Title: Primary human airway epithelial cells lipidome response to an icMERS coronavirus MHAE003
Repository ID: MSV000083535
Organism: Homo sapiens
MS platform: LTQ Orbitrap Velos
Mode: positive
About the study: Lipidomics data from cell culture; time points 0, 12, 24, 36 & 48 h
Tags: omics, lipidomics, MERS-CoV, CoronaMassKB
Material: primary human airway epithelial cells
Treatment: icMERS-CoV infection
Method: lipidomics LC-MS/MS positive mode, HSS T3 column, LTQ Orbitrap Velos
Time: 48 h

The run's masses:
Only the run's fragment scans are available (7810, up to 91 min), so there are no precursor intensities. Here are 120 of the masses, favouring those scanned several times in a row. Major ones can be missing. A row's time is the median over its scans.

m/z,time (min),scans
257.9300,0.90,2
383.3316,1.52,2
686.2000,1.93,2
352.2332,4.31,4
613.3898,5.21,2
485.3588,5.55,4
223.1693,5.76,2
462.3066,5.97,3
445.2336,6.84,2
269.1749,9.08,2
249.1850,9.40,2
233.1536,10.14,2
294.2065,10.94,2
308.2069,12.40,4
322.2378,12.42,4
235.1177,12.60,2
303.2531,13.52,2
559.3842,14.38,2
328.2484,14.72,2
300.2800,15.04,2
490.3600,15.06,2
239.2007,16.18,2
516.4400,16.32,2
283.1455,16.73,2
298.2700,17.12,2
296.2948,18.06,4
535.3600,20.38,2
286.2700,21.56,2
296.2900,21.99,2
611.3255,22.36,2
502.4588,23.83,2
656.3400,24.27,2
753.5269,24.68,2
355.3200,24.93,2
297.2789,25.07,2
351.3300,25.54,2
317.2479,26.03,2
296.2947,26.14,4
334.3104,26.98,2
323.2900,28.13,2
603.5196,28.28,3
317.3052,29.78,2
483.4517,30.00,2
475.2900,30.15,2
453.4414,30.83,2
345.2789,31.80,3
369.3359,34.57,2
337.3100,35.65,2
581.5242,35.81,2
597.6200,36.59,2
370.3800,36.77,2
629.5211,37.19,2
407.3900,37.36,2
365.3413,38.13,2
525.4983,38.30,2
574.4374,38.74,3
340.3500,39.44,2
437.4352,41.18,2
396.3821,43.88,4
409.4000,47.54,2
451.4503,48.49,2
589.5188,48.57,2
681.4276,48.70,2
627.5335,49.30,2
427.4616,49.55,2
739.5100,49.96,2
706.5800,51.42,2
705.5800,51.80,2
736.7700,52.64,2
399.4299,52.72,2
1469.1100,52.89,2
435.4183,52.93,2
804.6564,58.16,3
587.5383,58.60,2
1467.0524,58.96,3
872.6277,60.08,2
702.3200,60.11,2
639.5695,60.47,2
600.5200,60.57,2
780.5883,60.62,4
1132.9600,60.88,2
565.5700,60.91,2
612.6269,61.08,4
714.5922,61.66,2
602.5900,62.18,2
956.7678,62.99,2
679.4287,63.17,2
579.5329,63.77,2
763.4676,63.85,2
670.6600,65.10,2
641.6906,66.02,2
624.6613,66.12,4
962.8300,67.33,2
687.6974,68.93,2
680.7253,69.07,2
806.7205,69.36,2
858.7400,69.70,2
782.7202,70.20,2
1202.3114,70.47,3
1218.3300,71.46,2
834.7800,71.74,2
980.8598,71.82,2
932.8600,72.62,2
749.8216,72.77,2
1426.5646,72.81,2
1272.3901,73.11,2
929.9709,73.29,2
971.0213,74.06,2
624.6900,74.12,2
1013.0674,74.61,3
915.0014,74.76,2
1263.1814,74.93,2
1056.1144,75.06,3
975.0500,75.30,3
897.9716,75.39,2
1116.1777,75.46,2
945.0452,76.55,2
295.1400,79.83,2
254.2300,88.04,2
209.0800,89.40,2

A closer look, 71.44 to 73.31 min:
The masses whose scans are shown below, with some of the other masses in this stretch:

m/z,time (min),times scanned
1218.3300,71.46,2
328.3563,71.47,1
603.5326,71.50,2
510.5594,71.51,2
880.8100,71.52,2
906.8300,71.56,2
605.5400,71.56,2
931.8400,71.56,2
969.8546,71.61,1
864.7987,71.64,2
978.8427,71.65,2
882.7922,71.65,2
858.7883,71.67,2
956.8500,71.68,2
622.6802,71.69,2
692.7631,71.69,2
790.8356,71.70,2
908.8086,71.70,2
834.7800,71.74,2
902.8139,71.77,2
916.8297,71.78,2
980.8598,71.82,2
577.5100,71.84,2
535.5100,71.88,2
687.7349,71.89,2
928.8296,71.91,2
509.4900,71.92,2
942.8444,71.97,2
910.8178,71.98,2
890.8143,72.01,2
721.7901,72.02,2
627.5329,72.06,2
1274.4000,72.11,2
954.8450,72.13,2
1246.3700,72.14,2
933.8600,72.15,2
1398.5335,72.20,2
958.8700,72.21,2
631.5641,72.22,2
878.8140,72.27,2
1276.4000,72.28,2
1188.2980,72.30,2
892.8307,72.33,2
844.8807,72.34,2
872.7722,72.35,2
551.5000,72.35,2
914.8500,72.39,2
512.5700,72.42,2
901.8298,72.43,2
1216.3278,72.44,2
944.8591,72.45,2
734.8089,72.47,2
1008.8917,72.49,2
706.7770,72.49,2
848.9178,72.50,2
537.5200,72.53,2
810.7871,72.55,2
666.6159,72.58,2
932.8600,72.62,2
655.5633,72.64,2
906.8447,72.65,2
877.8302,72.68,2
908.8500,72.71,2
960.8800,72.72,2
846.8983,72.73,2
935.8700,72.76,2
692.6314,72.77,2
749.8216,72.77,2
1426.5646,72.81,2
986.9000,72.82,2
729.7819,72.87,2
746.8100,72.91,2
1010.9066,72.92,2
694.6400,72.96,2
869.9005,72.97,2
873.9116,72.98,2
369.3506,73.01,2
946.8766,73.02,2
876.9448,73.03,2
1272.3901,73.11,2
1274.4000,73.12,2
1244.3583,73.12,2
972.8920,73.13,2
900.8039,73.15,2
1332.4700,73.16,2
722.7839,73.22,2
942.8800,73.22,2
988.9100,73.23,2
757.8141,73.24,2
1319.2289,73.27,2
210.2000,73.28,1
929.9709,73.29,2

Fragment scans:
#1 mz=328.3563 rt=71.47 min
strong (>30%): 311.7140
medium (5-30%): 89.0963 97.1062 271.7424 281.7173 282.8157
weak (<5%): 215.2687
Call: Ion formula probably C21H46NO+. Much of the strong signal is not assigned to this ion.

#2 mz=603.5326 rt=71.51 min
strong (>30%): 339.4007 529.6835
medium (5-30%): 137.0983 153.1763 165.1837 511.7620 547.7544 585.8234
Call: Ion formula probably C39H71O4+.

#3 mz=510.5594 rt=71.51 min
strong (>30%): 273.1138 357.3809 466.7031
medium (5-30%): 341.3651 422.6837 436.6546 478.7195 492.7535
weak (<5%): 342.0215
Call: Ion formula C34H72NO+; adduct and structure open. A better scan would help confirm this.

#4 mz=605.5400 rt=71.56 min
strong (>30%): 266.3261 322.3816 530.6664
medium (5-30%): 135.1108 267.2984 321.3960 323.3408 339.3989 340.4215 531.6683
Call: Ion formula probably C39H71O4+. The selected precursor is its M+2 isotope peak.

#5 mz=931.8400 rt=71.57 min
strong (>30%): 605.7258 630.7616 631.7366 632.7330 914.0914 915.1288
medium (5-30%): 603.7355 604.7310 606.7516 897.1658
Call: Ion formula probably C58H111N2O6+. Another ion of the same compound would help confirm this.

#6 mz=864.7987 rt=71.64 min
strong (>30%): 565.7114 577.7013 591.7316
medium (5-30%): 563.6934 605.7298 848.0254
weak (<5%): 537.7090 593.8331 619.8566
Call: Ion formula probably C54H106NO6+.

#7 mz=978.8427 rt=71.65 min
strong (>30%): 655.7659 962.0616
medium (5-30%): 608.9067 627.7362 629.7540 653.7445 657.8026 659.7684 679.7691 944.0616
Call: Ion formula probably C63H112NO6+. A better scan would help confirm this.

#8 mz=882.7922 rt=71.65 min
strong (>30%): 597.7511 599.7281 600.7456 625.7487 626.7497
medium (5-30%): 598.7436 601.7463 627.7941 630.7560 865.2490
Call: Ion formula probably C57H104NO5+. A better scan would help confirm this.

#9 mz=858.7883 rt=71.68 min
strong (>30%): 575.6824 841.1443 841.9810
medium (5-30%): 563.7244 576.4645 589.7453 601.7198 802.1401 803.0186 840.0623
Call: Ion formula probably C55H104NO5+.

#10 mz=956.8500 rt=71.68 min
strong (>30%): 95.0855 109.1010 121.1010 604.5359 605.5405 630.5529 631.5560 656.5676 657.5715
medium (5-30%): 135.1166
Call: Ion formula probably C61H112NO6+. The selected precursor is its M+2 isotope peak. (p = 0.67)

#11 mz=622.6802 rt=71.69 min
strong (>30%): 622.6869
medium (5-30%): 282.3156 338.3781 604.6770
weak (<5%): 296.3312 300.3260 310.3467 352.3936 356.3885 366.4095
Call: C42H88NO+; most likely C42H87NO as [M+H]+. No structure assigned. (p = 0.80).
Annotated peaks: m/z 622.6869 precursor; m/z 604.6770 C42H86N+ (loss of H2O); m/z 366.4095 C25H52N+; m/z 356.3885 C23H50NO+; m/z 352.3936 C24H50N+; m/z 338.3781 C23H48N+; m/z 310.3467 C21H44N+; m/z 300.3260 C19H42NO+; m/z 296.3312 C20H42N+; m/z 282.3156 C19H40N+

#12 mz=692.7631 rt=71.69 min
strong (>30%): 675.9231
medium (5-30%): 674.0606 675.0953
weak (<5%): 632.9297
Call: Likely inorganic or metal-containing ion. A better scan would help confirm this. (p = 0.68)

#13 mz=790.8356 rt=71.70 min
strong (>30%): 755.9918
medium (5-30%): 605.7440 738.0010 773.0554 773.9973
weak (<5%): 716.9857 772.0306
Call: Ion formula probably C53H108NO2+. A better scan would help confirm this. Much of the strong signal is not assigned to this ion.

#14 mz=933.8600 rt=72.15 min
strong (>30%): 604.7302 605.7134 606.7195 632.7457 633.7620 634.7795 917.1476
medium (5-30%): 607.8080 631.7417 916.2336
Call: Ion formula probably C58H113N2O6+. A better scan would help confirm this.

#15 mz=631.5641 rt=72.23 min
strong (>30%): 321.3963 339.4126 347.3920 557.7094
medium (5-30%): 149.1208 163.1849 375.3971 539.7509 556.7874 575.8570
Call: Ion formula C41H75O4+; adduct and structure open. A better scan would help confirm this.

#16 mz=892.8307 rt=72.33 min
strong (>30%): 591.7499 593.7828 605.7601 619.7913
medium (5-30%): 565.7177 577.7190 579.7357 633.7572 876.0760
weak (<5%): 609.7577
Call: Ion formula probably C56H110NO6+.

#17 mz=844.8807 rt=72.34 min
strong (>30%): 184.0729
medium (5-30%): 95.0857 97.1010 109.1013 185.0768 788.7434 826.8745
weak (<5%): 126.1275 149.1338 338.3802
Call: Small ions: 109.1013 C8H13+, 97.1010 C7H13+, 95.0857 C7H11+. No confident formula. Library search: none.

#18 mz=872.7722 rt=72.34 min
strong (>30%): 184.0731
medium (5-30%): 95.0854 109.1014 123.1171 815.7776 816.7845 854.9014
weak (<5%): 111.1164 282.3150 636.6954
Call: Small ions: 123.1171 C9H15+, 109.1014 C8H13+, 95.0854 C7H11+. No confident formula. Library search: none.

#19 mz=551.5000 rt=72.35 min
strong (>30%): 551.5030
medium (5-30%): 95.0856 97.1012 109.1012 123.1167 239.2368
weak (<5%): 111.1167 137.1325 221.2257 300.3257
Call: Ion formula C35H67O4+; adduct and structure open. (p = 1.00).
Annotated peaks: m/z 551.5030 precursor; m/z 239.2368 C16H31O+; m/z 221.2257 C16H29+; m/z 137.1325 C10H17+; m/z 123.1167 C9H15+; m/z 111.1167 C8H15+; m/z 109.1012 C8H13+; m/z 97.1012 C7H13+; m/z 95.0856 C7H11+

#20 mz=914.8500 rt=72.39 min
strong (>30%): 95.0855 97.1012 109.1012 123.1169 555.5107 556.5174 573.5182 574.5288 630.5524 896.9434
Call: Ion formula probably C59H112NO5+. (p = 0.58).
Annotated peaks: m/z 574.5288 C38H70O3+•; m/z 556.5174 C38H68O2+•; m/z 555.5107 C38H67O2+; m/z 123.1169 C9H15+; m/z 109.1012 C8H13+; m/z 97.1012 C7H13+; m/z 95.0855 C7H11+
Ranked candidates for C59H111NO5 [M+H]+: 0.04 CCCCC=CCC=CCCCCCCCC(=O)OCCCCCCC=CCCCCCCCCCC(=O)NC(CO)C(O)CCCCCCCCCCCCCCCCCCCCC; 0.03 CCCCCCC=CCCCCCCCC(=O)OCCCCCCCCC=CCC=CCCC(=O)NC(CO)C(O)CCCCCCCCCCCCCCCCCCCCCCCC; 0.03 CCCCCC=CCCCCCCCC(=O)OCCCCCCCCC=CCC=CCCC(=O)NC(CO)C(O)CCCCCCCCCCCCCCCCCCCCCCCCC; 0.90 not listed

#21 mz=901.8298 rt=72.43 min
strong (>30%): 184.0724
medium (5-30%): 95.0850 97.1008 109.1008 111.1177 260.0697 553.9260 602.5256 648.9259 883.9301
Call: Small ions: 111.1177 C8H15+, 109.1008 C8H13+, 97.1008 C7H13+, 95.0850 C7H11+. No confident formula. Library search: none.

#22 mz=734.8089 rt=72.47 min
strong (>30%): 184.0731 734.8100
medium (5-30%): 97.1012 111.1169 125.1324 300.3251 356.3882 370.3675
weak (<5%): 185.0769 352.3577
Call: Small ions: 125.1324 C9H17+, 111.1169 C8H15+, 97.1012 C7H13+. No confident formula. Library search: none.

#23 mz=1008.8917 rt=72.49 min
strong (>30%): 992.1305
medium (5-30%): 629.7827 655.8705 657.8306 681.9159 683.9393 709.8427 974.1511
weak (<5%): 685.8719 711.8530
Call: Ion formula probably C65H118NO6+. Much of the strong signal is not assigned to this ion.

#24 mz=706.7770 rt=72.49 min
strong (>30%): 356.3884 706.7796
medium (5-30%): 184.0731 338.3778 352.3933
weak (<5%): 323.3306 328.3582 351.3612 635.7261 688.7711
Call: Ranked ion formulas (unconfirmed): C48H100NO+, score 0.35. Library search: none.

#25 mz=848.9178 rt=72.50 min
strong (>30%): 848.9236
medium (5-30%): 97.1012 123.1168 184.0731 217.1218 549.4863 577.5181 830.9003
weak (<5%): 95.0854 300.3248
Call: Small ions: 123.1168 C9H15+, 97.1012 C7H13+, 95.0854 C7H11+. No confident formula. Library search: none.

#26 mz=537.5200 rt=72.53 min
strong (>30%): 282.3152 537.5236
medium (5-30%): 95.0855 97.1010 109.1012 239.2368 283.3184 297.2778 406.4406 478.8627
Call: Small ions: 109.1012 C8H13+, 97.1010 C7H13+, 95.0855 C7H11+. No confident formula. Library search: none.

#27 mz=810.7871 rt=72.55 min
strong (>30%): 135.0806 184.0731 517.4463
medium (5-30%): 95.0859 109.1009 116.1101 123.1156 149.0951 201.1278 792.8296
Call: Small ions: 109.1009 C8H13+, 95.0859 C7H11+. No confident formula. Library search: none.

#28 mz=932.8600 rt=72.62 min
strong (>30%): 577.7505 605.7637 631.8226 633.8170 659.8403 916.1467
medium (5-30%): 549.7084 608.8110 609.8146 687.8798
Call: Ion formula probably C59H114NO6+.

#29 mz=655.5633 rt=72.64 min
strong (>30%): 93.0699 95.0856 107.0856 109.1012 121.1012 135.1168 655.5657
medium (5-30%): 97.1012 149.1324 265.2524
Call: C43H75O4+; most likely C43H76O5 as [M+H-H2O]+. No structure assigned. (p = 0.75).
Annotated peaks: m/z 655.5657 precursor; m/z 265.2524 C18H33O+; m/z 149.1324 C11H17+; m/z 135.1168 C10H15+; m/z 121.1012 C9H13+; m/z 109.1012 C8H13+; m/z 107.0856 C8H11+; m/z 97.1012 C7H13+; m/z 95.0856 C7H11+; m/z 93.0699 C7H9+

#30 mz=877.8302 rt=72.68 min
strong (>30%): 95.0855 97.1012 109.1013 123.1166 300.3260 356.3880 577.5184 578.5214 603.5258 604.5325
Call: Small ions: 123.1166 C9H15+, 109.1013 C8H13+, 97.1012 C7H13+, 95.0855 C7H11+. No confident formula. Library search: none.

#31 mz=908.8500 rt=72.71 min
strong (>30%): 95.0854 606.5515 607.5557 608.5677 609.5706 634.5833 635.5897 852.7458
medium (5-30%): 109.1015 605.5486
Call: Ion formula probably C57H112NO6+. The selected precursor is its M+2 isotope peak. (p = 0.54)

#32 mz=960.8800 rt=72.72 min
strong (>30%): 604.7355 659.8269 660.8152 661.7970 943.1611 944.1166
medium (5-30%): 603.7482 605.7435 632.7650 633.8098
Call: Ion formula probably C61H116NO6+. The selected precursor is its M+2 isotope peak.

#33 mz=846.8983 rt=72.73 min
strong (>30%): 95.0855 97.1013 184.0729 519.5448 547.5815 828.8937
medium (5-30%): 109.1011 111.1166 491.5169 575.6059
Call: Precursor loses H2O to 828.8937. Small ions: 111.1166 C8H15+, 109.1011 C8H13+, 97.1013 C7H13+, 95.0855 C7H11+. No confident formula. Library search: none.

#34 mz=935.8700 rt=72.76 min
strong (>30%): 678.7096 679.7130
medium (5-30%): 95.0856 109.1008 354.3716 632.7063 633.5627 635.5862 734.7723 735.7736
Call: Ion formula probably C58H115N2O6+. (p = 0.51).
Annotated peaks: m/z 735.7736 C48H99N2O2+; m/z 734.7723 C49H100NO2+; m/z 678.7096 C45H92NO2+; m/z 632.7063 C44H90N+; m/z 354.3716 C23H48NO+; m/z 109.1008 C8H13+; m/z 95.0856 C7H11+

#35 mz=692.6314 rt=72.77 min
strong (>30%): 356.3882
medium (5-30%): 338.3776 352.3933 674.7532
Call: Ion formula probably C47H82NO2+. (p = 0.90). Class: Steroids and steroid derivatives. A better scan would help confirm this.
Annotated peaks: m/z 356.3882 C23H50NO+; m/z 352.3933 C24H50N+; m/z 338.3776 C23H48N+

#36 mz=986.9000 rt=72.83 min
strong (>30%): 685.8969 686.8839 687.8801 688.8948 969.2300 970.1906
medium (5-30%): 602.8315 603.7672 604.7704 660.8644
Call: Ion formula probably C63H118NO6+. The selected precursor is its M+2 isotope peak.

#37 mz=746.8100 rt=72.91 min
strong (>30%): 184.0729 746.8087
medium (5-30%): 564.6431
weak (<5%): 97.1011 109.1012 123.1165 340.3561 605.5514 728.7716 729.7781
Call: Small ions: 123.1165 C9H15+, 109.1012 C8H13+, 97.1011 C7H13+. No confident formula. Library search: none.

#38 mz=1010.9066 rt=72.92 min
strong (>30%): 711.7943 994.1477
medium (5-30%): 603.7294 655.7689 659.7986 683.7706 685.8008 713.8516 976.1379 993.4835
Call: Ion formula probably C65H120NO6+. Much of the strong signal is not assigned to this ion.

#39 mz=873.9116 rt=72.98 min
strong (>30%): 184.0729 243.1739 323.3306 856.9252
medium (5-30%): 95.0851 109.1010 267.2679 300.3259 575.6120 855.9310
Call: Small ions: 109.1010 C8H13+, 95.0851 C7H11+. No confident formula. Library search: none.

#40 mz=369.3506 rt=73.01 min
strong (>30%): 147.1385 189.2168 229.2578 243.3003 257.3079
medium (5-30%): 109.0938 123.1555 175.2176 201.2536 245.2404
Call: Ion formula C27H45+; adduct and structure open. A better scan would help confirm this. Much of the strong signal is not assigned to this ion.

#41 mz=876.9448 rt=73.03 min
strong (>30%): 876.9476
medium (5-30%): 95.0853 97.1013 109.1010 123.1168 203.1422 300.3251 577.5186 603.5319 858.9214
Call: Small ions: 123.1168 C9H15+, 109.1010 C8H13+, 97.1013 C7H13+, 95.0853 C7H11+. No confident formula. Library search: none.

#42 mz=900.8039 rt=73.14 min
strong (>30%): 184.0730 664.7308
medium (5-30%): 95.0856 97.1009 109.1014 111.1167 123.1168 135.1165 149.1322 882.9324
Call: Small ions: 149.1322 C11H17+, 135.1165 C10H15+, 123.1168 C9H15+, 111.1167 C8H15+, 109.1014 C8H13+, 97.1009 C7H13+, 95.0856 C7H11+. No confident formula. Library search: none.

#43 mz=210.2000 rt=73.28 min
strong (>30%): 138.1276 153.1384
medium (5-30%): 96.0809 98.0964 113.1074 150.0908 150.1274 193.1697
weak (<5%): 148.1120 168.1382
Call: No confident formula. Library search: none.

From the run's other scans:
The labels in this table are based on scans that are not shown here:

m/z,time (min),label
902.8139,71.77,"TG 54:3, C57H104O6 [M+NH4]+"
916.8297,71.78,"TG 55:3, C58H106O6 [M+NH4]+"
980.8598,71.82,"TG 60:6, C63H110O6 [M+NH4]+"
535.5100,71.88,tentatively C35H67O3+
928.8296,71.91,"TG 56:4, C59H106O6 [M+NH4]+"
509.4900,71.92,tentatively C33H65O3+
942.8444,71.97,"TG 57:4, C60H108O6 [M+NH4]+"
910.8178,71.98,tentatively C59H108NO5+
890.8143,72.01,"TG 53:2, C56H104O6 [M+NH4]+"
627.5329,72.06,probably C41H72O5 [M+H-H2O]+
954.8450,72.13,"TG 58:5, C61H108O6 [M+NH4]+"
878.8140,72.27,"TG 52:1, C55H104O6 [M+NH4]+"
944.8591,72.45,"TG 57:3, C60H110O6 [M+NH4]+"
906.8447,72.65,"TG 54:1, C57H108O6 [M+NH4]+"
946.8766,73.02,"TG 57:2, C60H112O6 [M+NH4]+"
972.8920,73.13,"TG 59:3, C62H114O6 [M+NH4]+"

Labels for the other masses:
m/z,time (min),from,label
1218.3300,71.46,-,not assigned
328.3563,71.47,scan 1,tentatively C21H46NO+ (the spectrum may be mixed)
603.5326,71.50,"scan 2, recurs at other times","tentatively C39H71O4+ (perhaps background, or a peak's tail)"
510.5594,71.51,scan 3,probably C34H72NO+
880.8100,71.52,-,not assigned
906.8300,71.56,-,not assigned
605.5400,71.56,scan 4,perhaps an isotope peak of C39H71O4+
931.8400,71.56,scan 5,tentatively C58H111N2O6+
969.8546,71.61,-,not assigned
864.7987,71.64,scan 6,tentatively C54H106NO6+
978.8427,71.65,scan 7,tentatively C63H112NO6+
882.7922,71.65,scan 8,tentatively C57H104NO5+
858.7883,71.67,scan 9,tentatively C55H104NO5+
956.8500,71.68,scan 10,perhaps an isotope peak of C61H112NO6+
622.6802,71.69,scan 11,probably C42H87NO [M+H]+
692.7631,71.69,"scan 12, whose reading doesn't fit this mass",not assigned
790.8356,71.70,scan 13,tentatively C53H108NO2+ (the spectrum may be mixed)
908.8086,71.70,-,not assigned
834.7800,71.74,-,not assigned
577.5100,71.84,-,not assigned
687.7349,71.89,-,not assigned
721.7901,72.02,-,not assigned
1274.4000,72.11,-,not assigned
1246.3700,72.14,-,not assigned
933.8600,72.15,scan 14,tentatively C58H113N2O6+
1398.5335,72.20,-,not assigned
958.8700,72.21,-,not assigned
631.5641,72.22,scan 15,probably C41H75O4+
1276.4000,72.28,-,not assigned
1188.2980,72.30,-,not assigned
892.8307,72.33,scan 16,tentatively C56H110NO6+
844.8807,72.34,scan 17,not assigned
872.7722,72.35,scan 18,not assigned
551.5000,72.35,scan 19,C35H67O4+
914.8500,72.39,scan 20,tentatively C59H112NO5+
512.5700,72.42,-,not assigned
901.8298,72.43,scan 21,not assigned
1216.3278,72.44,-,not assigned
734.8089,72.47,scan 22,not assigned
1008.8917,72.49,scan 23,tentatively C65H118NO6+ (the spectrum may be mixed)
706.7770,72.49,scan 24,not assigned
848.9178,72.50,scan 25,not assigned
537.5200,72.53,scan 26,not assigned
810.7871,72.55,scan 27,not assigned
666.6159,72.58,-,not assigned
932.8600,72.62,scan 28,tentatively C59H114NO6+
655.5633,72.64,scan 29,probably C43H76O5 [M+H-H2O]+
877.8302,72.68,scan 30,not assigned
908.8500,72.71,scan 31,perhaps an isotope peak of C57H112NO6+
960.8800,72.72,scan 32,perhaps an isotope peak of C61H116NO6+
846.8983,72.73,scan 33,not assigned
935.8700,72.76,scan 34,tentatively C58H115N2O6+
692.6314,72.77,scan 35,tentatively C47H82NO2+
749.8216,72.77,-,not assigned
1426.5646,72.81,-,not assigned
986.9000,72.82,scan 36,perhaps an isotope peak of C63H118NO6+
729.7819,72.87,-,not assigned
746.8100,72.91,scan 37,not assigned
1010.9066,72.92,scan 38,tentatively C65H120NO6+ (the spectrum may be mixed)
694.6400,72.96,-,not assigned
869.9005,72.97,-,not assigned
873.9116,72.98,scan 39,not assigned
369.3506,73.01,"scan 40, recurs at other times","probably C27H45+ (the spectrum may be mixed) (perhaps background, or a peak's tail)"
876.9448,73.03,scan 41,not assigned
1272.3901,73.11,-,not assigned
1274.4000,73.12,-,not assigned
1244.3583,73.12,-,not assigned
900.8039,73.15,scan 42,not assigned
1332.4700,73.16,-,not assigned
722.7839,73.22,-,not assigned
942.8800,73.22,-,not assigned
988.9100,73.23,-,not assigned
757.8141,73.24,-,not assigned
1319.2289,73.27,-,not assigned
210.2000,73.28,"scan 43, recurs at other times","not assigned (perhaps background, or a peak's tail)"
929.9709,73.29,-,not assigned